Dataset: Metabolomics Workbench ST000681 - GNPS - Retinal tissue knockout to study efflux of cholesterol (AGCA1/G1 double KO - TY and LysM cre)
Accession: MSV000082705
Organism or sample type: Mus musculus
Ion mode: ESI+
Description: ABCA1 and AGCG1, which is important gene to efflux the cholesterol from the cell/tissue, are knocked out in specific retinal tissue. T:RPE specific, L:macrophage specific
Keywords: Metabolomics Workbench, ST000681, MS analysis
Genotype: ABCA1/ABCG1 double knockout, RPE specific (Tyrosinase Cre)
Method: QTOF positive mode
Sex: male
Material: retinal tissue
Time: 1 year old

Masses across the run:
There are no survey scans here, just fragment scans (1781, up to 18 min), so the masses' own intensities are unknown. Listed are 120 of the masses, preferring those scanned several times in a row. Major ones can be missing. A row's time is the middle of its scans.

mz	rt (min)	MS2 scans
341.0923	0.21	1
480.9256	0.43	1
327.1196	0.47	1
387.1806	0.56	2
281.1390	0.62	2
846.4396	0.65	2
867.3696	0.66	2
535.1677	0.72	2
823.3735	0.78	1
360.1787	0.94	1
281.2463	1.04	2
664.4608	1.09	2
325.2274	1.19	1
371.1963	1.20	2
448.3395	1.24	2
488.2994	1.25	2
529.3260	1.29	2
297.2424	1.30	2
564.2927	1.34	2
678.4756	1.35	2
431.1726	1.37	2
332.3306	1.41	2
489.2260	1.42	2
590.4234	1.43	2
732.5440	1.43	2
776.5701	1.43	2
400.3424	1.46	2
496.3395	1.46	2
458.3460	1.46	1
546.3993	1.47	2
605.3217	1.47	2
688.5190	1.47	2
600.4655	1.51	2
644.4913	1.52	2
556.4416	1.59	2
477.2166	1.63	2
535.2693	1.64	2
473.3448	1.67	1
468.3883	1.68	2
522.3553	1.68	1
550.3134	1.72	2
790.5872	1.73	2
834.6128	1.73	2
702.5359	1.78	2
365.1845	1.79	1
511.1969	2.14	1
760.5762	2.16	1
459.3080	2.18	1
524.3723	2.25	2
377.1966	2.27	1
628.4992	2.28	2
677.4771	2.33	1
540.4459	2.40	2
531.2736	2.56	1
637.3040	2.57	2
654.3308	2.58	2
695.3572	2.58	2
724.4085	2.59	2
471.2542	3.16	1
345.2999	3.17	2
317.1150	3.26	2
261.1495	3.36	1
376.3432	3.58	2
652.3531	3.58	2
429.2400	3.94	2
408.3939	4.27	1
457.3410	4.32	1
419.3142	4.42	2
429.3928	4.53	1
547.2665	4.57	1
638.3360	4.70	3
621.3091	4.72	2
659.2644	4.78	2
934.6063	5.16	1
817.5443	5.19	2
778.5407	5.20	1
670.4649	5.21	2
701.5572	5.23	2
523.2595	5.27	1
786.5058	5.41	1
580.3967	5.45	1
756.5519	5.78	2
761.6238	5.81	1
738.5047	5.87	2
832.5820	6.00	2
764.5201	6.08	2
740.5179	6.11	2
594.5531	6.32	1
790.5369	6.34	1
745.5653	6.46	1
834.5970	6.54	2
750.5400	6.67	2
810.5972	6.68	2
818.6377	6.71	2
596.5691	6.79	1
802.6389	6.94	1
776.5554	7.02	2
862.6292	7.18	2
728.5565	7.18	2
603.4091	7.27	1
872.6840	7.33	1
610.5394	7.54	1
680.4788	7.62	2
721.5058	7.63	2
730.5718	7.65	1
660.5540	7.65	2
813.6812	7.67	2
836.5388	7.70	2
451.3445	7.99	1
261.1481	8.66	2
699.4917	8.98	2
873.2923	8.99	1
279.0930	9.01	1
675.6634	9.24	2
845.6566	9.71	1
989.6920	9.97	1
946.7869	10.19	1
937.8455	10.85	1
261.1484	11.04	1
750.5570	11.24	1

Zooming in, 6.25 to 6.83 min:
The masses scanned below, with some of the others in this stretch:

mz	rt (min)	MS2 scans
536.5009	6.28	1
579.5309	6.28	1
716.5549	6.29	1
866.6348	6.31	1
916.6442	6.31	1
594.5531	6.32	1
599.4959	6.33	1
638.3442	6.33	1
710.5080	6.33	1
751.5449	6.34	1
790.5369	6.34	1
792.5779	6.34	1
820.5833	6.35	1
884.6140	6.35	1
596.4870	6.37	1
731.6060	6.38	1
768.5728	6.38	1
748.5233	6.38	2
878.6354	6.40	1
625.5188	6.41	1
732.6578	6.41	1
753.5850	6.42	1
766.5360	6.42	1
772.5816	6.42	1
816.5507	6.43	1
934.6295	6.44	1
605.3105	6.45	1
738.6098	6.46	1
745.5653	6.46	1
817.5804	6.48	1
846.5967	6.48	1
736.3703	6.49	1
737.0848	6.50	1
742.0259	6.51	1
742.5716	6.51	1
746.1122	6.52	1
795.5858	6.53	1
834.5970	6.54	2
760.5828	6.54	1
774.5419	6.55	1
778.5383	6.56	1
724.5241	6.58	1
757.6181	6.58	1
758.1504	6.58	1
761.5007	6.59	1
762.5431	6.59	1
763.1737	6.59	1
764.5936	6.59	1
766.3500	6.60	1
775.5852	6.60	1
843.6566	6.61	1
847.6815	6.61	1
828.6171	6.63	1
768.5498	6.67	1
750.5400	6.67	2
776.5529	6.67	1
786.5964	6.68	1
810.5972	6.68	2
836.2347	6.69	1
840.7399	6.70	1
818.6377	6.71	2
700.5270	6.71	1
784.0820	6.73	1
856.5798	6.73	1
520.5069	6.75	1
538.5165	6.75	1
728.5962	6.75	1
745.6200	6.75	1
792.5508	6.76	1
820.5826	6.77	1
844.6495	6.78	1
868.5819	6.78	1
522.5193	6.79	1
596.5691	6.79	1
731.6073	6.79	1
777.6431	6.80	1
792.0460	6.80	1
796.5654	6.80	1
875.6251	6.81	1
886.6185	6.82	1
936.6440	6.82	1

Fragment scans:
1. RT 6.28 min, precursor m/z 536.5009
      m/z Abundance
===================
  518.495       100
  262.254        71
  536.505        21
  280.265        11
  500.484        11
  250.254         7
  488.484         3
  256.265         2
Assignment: Likely formula C34H65NO3 ([M+H]+, ion C34H66NO3+).
Assigned peaks:
  536.505: precursor
  518.495: C34H64NO2+ (loss of H2O)
  500.484: C34H62NO+ (loss of 2 H2O)
  280.265: C18H34NO+
  262.254: C18H32N+
  250.254: C17H32N+

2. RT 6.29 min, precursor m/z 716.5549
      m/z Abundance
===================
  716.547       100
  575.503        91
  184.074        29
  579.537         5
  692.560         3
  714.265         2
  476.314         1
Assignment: Candidate ion formulas, none certain: C40H79NO7P+, score 0.65. If right, neutral C40H78NO7P, [M+H]+. Under C40H79NO7P+: assigned product ions: 579.537 C37H71O4+, 575.503 C37H67O4+, 184.074 C5H15NO4P+.

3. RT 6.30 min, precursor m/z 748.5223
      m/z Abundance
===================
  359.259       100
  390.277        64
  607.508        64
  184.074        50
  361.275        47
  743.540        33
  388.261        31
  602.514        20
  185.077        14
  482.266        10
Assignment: Ion formula C43H75NO7P+; adduct and structure open.
Assigned peaks:
  602.514: C38H68NO4+
  482.266: C25H41NO6P+
  388.261: C20H39NO4P+
  361.275: C23H37O3+
  359.259: C23H35O3+
  184.074: C5H15NO4P+

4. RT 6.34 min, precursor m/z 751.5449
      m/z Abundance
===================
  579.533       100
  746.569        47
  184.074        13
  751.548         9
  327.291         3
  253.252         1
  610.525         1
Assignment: Likely formula C40H79O10P ([M+H]+, ion C40H80O10P+).
Assigned peaks:
  751.548: precursor
  579.533: C37H71O4+

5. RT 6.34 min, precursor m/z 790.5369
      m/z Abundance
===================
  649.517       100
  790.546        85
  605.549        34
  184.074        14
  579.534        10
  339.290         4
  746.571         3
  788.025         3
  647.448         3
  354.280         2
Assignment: Tentative composition C45H77NO8P+.

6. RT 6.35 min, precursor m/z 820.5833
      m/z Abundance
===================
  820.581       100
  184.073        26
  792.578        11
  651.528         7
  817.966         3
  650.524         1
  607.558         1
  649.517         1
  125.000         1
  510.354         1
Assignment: Tentative composition C47H83NO8P+. Likely class: Glycerophospholipids.
Assigned peaks:
  820.581: precursor
  184.073: C5H15NO4P+

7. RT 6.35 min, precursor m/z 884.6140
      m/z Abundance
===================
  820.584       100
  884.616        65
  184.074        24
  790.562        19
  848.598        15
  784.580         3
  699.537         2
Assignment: Tentative composition C52H87NO8P+.
Assigned peaks:
  884.616: precursor
  848.598: C52H83NO6P+ (loss of 2 H2O)
  820.584: C47H83NO8P+ (loss of C5H4)
  184.074: C5H15NO4P+

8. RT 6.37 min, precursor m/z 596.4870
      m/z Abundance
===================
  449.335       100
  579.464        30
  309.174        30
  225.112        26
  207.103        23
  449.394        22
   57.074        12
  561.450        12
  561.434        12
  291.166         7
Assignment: Losses from the precursor: NH3 to 579.464, H2O + NH3 to 561.450.

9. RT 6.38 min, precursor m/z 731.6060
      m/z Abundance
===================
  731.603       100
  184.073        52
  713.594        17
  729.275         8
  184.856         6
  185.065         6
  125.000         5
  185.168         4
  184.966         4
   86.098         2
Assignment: Fragments are those of a sphingomyelin. Mass fits SM 36:1;O2, C41H83N2O6P, as [M+H]+.
Assigned peaks:
  731.603: precursor
  713.594: C41H82N2O5P+ (loss of H2O)
  184.073: C5H15NO4P+
  125.000: C2H6O4P+
  86.098: C5H12N+

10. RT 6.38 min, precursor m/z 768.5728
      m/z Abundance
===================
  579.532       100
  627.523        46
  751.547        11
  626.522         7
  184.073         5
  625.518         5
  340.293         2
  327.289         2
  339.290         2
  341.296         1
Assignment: Comes out with scan 4, and together they fit one molecule, C40H79O10P, as [M+H]+ there and [M+NH4]+ here. Fragments are those of a phosphatidylglycerol (or its isomer BMP). Mass fits PG 34:0, C40H79O10P, as [M+NH4]+.
Assigned peaks:
  751.547: C40H80O10P+ (loss of NH3)
  627.523: C37H71O7+
  625.518: C34H74O7P+

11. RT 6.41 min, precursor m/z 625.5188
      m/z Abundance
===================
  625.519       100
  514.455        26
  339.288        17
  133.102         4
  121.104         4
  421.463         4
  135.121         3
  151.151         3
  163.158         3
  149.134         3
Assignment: By mass alone: 149.134 C11H17+, 133.102 C10H13+.

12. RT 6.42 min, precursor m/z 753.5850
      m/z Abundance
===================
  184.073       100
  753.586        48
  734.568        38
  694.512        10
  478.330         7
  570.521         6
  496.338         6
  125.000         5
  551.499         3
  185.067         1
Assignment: Appears at about the same time as scan 9, and together they fit one molecule, C41H83N2O6P, as [M+H]+ there and [M+Na]+ here. So this ion is probably C41H83N2NaO6P+.
Assigned peaks:
  753.586: precursor
  694.512: C38H74NNaO6P+ (loss of C3H9N)

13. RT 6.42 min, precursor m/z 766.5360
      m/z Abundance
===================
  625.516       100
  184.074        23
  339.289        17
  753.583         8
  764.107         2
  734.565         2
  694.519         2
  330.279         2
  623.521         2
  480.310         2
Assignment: Ion formula C43H77NO8P+; adduct and structure open.

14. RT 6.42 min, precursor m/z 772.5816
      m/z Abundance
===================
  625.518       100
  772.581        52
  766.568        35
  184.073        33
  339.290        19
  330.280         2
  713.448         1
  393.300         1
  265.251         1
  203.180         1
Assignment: Likely formula C43H82NO8P ([M+H]+, ion C43H83NO8P+).
Assigned peaks:
  772.581: precursor
  339.290: C21H39O3+
  184.073: C5H15NO4P+

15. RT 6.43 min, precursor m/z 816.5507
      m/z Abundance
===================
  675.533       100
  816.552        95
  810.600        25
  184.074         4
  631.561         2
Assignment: Comes out with scan 14, and together they fit one molecule, C43H82NO8P, as [M+H]+ there and [M+2Na-H]+ here. From this scan alone: Ion formula C47H79NO8P+; adduct and structure open. A better scan would help confirm this.

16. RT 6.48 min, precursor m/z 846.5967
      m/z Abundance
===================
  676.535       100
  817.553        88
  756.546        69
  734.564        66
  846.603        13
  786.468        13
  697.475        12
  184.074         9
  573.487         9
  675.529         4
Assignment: Tentative composition C49H85NO8P+. A better scan would help confirm this.
Assigned peaks:
  846.603: precursor
  675.529: C38H76O7P+
  573.487: C37H65O4+
  184.074: C5H15NO4P+

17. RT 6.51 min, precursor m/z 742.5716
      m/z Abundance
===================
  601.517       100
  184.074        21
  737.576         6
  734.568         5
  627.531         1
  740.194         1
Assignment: Tentative composition C42H81NO7P+. Another ion of the same compound would help confirm this.
Assigned peaks:
  601.517: C39H69O4+
  184.074: C5H15NO4P+

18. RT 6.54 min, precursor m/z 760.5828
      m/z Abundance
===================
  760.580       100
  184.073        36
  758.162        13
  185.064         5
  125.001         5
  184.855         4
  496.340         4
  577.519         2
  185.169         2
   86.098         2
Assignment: phosphatidylcholine; PC 34:1; C42H82NO8P; [M+H]+.
Assigned peaks:
  760.580: precursor
  577.519: C37H69O4+
  496.340: C24H51NO7P+
  184.073: C5H15NO4P+
  125.001: C2H6O4P+

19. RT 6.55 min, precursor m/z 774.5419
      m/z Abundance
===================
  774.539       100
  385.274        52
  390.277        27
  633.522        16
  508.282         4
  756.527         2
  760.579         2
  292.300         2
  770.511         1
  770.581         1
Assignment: Ion formula C45H77NO7P+; adduct and structure open.
Assigned peaks:
  774.539: precursor
  508.282: C27H43NO6P+
  390.277: C20H41NO4P+

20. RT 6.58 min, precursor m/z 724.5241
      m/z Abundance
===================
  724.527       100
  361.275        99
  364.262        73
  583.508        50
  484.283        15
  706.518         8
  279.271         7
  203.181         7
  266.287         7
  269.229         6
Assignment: A weak lead: PE O-36:5, C41H74NO7P, [M+H]+.
Assigned peaks:
  724.527: precursor
  706.518: C41H73NO6P+ (loss of H2O)
  583.508: C39H67O3+
  484.283: C25H43NO6P+
  361.275: C23H37O3+
  279.271: C19H35O+
  269.229: C20H29+
  266.287: C18H36N+
  203.181: C15H23+

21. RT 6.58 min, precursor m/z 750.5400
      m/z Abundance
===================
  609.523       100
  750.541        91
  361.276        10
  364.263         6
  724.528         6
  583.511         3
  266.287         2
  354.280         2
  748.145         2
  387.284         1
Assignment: Ion formula C43H77NO7P+; adduct and structure open.

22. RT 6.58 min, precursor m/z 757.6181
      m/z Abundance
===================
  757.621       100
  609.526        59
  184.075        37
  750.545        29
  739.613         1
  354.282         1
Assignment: Lipid: SM 38:2;O2 (C43H85N2O6P, [M+H]+).

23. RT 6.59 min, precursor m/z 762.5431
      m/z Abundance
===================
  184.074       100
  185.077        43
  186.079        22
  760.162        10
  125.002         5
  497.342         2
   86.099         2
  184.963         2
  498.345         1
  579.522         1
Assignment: Level 3: PC O-36:7 | C44H76NO7P | [M+H]+.
Assigned peaks:
  184.074: C5H15NO4P+

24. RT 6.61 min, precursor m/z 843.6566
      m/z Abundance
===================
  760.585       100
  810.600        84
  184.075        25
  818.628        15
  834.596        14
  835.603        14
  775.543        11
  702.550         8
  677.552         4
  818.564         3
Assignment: Likely formula C47H88NO8P ([M+NH4]+, ion C47H92N2O8P+). Some main peaks are unassigned, so the spectrum may be mixed.

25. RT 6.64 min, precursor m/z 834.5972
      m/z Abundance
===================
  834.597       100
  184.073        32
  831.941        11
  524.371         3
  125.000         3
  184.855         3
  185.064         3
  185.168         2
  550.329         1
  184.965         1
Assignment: [M+H]+ of PC 40:6, C48H84NO8P (rule-based lipid annotation).
Assigned peaks:
  834.597: precursor
  550.329: C30H49NO6P+
  184.073: C5H15NO4P+
  125.000: C2H6O4P+

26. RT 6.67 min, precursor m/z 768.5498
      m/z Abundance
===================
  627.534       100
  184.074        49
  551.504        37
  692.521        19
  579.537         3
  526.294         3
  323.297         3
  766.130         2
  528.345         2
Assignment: Tentative composition C43H79NO8P+.
Assigned peaks:
  692.521: C37H75NO8P+ (loss of C6H4)
  627.534: C41H71O4+
  551.504: C35H67O4+
  184.074: C5H15NO4P+

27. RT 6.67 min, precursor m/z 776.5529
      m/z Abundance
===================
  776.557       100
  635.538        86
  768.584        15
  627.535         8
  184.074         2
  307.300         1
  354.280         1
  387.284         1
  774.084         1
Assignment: Ion formula C45H79NO7P+; adduct and structure open.

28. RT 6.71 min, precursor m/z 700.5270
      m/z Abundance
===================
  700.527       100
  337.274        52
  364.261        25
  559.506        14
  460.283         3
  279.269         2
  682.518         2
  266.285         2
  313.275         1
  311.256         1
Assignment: A weak lead: PE O-34:3, C39H74NO7P, [M+H]+.
Assigned peaks:
  700.527: precursor
  559.506: C37H67O3+
  460.283: C23H43NO6P+
  364.261: C18H39NO4P+
  337.274: C21H37O3+
  279.269: C19H35O+

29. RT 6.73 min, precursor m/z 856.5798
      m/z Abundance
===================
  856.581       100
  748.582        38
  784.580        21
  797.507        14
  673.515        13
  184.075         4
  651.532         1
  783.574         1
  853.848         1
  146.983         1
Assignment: Likely formula C48H84NO8P ([M+Na]+, ion C48H84NNaO8P+). Likely class: Glycerophospholipids.
Assigned peaks:
  856.581: precursor
  797.507: C45H75NaO8P+ (loss of C3H9N)

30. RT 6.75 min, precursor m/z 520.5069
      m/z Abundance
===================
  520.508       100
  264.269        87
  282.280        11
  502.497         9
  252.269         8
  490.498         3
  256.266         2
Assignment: Ion formula C34H66NO2+; adduct and structure open. Likely class: Sphingolipids.
Assigned peaks:
  520.508: precursor
  502.497: C34H64NO+ (loss of H2O)
  282.280: C18H36NO+
  264.269: C18H34N+
  252.269: C17H34N+

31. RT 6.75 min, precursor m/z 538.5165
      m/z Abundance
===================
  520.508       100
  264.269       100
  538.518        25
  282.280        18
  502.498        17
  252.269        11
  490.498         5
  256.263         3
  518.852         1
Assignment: The fragments point to ceramide: Cer 18:1;O2/16:0, C34H67NO3, [M+H]+.
Assigned peaks:
  538.518: precursor
  520.508: C34H66NO2+ (loss of H2O)
  502.498: C34H64NO+ (loss of 2 H2O)
  490.498: C33H64NO+ (loss of CH4O2)
  282.280: C18H36NO+
  264.269: C18H34N+
  252.269: C17H34N+

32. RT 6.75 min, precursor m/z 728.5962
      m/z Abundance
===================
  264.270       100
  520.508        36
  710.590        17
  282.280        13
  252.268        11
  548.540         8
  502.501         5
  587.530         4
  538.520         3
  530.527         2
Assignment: [M+H]+ of HexCer 36:1;O2, C42H81NO8.
Assigned peaks:
  710.590: C42H80NO7+ (loss of H2O)
  548.540: C36H70NO2+
  520.508: C34H66NO2+
  502.501: C34H64NO+
  282.280: C18H36NO+
  264.270: C18H34N+
  252.268: C17H34N+

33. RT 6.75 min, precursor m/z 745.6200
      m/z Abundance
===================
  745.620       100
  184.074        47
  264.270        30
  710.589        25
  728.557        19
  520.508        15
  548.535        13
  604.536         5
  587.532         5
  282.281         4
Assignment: [M+H]+ of SM 37:1;O2, C42H85N2O6P (rule-based lipid annotation).
Assigned peaks:
  745.620: precursor
  710.589: C42H81NO5P+ (loss of H2O + NH3)
  520.508: C34H66NO2+
  282.281: C18H36NO+
  264.270: C18H34N+
  184.074: C5H15NO4P+

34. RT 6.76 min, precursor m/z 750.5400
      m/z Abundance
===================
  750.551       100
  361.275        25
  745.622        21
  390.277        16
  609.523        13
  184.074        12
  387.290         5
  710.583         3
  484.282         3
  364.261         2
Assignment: Ion formula C43H77NO7P+; adduct and structure open.
Assigned peaks:
  750.551: precursor
  484.282: C25H43NO6P+
  387.290: C25H39O3+
  364.261: C18H39NO4P+
  361.275: C23H37O3+
  184.074: C5H15NO4P+

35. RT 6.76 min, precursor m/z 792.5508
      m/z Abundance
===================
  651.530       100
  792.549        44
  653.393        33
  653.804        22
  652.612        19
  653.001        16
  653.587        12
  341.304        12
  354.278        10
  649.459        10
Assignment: [M+H]+ of PE 40:6, C45H78NO8P (rule-based lipid annotation).
Assigned peaks:
  792.549: precursor
  653.587: C44H77O3+
  649.459: C38H66O6P+
  341.304: C21H41O3+

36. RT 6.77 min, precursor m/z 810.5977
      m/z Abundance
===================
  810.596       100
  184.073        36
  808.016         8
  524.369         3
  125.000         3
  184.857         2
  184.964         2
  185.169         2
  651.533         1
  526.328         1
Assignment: phosphatidylcholine; PC 38:4; C46H84NO8P; [M+H]+.
Assigned peaks:
  810.596: precursor
  524.369: C26H55NO7P+
  184.073: C5H15NO4P+
  125.000: C2H6O4P+

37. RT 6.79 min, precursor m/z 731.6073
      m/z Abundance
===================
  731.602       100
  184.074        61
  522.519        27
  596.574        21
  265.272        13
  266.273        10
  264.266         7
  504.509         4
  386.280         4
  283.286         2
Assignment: SM 36:1;O2, C41H83N2O6P, [M+H]+; sphingomyelin by its class-specific fragments.
Assigned peaks:
  731.602: precursor
  184.074: C5H15NO4P+

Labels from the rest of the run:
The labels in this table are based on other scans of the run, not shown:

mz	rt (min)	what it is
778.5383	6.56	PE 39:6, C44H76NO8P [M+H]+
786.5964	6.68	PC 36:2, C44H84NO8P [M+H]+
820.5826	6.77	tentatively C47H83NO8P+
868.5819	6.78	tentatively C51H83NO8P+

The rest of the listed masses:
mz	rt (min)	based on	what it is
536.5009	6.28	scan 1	probably C34H65NO3 [M+H]+
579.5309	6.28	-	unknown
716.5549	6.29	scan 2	unknown
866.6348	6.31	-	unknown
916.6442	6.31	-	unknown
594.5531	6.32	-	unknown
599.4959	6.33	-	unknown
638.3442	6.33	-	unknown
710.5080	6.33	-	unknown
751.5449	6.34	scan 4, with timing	probably [M+H]+ of the molecule that gives 768.5728 (PG 34:0 or its isomer BMP)
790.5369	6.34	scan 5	tentatively C45H77NO8P+
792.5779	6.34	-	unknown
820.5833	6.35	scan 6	tentatively C47H83NO8P+
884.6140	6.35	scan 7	tentatively C52H87NO8P+
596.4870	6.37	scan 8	unknown
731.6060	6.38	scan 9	SM 36:1;O2, C41H83N2O6P [M+H]+
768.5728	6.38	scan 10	PG 34:0 or its isomer BMP, C40H79O10P [M+NH4]+
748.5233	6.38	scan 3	C43H75NO7P+
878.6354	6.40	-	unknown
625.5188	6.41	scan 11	unknown
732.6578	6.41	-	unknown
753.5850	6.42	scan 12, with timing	probably [M+Na]+ of the molecule that gives 731.6060 (SM 36:1;O2)
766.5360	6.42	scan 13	probably C43H77NO8P+
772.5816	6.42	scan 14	probably C43H82NO8P [M+H]+
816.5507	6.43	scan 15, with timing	probably C47H79NO8P+, though it may just be [M+2Na-H]+ of the molecule that gives 772.5816 (C43H82NO8P)
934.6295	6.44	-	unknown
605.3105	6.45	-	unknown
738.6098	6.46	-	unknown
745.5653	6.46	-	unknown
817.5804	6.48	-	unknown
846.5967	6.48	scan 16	tentatively C49H85NO8P+
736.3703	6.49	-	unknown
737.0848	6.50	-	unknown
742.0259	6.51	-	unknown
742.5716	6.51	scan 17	tentatively C42H81NO7P+
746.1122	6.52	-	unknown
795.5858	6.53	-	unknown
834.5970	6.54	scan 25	PC 40:6, C48H84NO8P [M+H]+
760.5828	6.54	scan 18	PC 34:1, C42H82NO8P [M+H]+
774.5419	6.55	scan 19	C45H77NO7P+
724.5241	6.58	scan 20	tentatively PE O-36:5, C41H74NO7P [M+H]+
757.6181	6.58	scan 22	SM 38:2;O2, C43H85N2O6P [M+H]+
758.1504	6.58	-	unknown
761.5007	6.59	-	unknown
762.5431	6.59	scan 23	PC O-36:7, C44H76NO7P [M+H]+
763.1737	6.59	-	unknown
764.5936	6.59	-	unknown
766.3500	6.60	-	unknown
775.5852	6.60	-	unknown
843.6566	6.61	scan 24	probably C47H88NO8P [M+NH4]+ (the spectrum may be mixed)
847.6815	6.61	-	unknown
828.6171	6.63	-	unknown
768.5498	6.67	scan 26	tentatively C43H79NO8P+
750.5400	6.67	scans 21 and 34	probably C43H77NO7P+
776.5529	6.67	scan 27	probably C45H79NO7P+
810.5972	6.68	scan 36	PC 38:4, C46H84NO8P [M+H]+
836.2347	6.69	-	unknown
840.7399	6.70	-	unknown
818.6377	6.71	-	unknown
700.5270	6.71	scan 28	tentatively PE O-34:3, C39H74NO7P [M+H]+
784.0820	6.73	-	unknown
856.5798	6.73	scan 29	probably C48H84NO8P [M+Na]+
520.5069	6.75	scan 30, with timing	probably [M+H-H2O]+ of the molecule that gives 538.5165 (Cer 18:1;O2/16:0)
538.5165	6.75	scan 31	Cer 18:1;O2/16:0, C34H67NO3 [M+H]+
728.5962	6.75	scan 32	HexCer 36:1;O2, C42H81NO8 [M+H]+
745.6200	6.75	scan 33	SM 37:1;O2, C42H85N2O6P [M+H]+
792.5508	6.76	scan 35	PE 40:6, C45H78NO8P [M+H]+
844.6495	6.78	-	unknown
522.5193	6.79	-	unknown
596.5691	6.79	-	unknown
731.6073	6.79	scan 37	SM 36:1;O2, C41H83N2O6P [M+H]+
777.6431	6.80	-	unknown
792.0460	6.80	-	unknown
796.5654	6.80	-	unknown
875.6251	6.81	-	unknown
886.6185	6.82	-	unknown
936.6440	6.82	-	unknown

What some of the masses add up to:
- At 6.38 min, 2 masses probably come from one molecule, SM 36:1;O2 (C41H83N2O6P): 731.6060 [M+H]+ and 753.5850 [M+Na]+.
- At 6.38 min, 2 masses probably come from one molecule, PG 34:0 or its isomer BMP (C40H79O10P): 768.5728 [M+NH4]+ and 751.5449 [M+H]+.
- At 6.75 min, 2 masses probably come from one molecule, Cer 18:1;O2/16:0 (C34H67NO3): 538.5165 [M+H]+ and 520.5069 [M+H-H2O]+.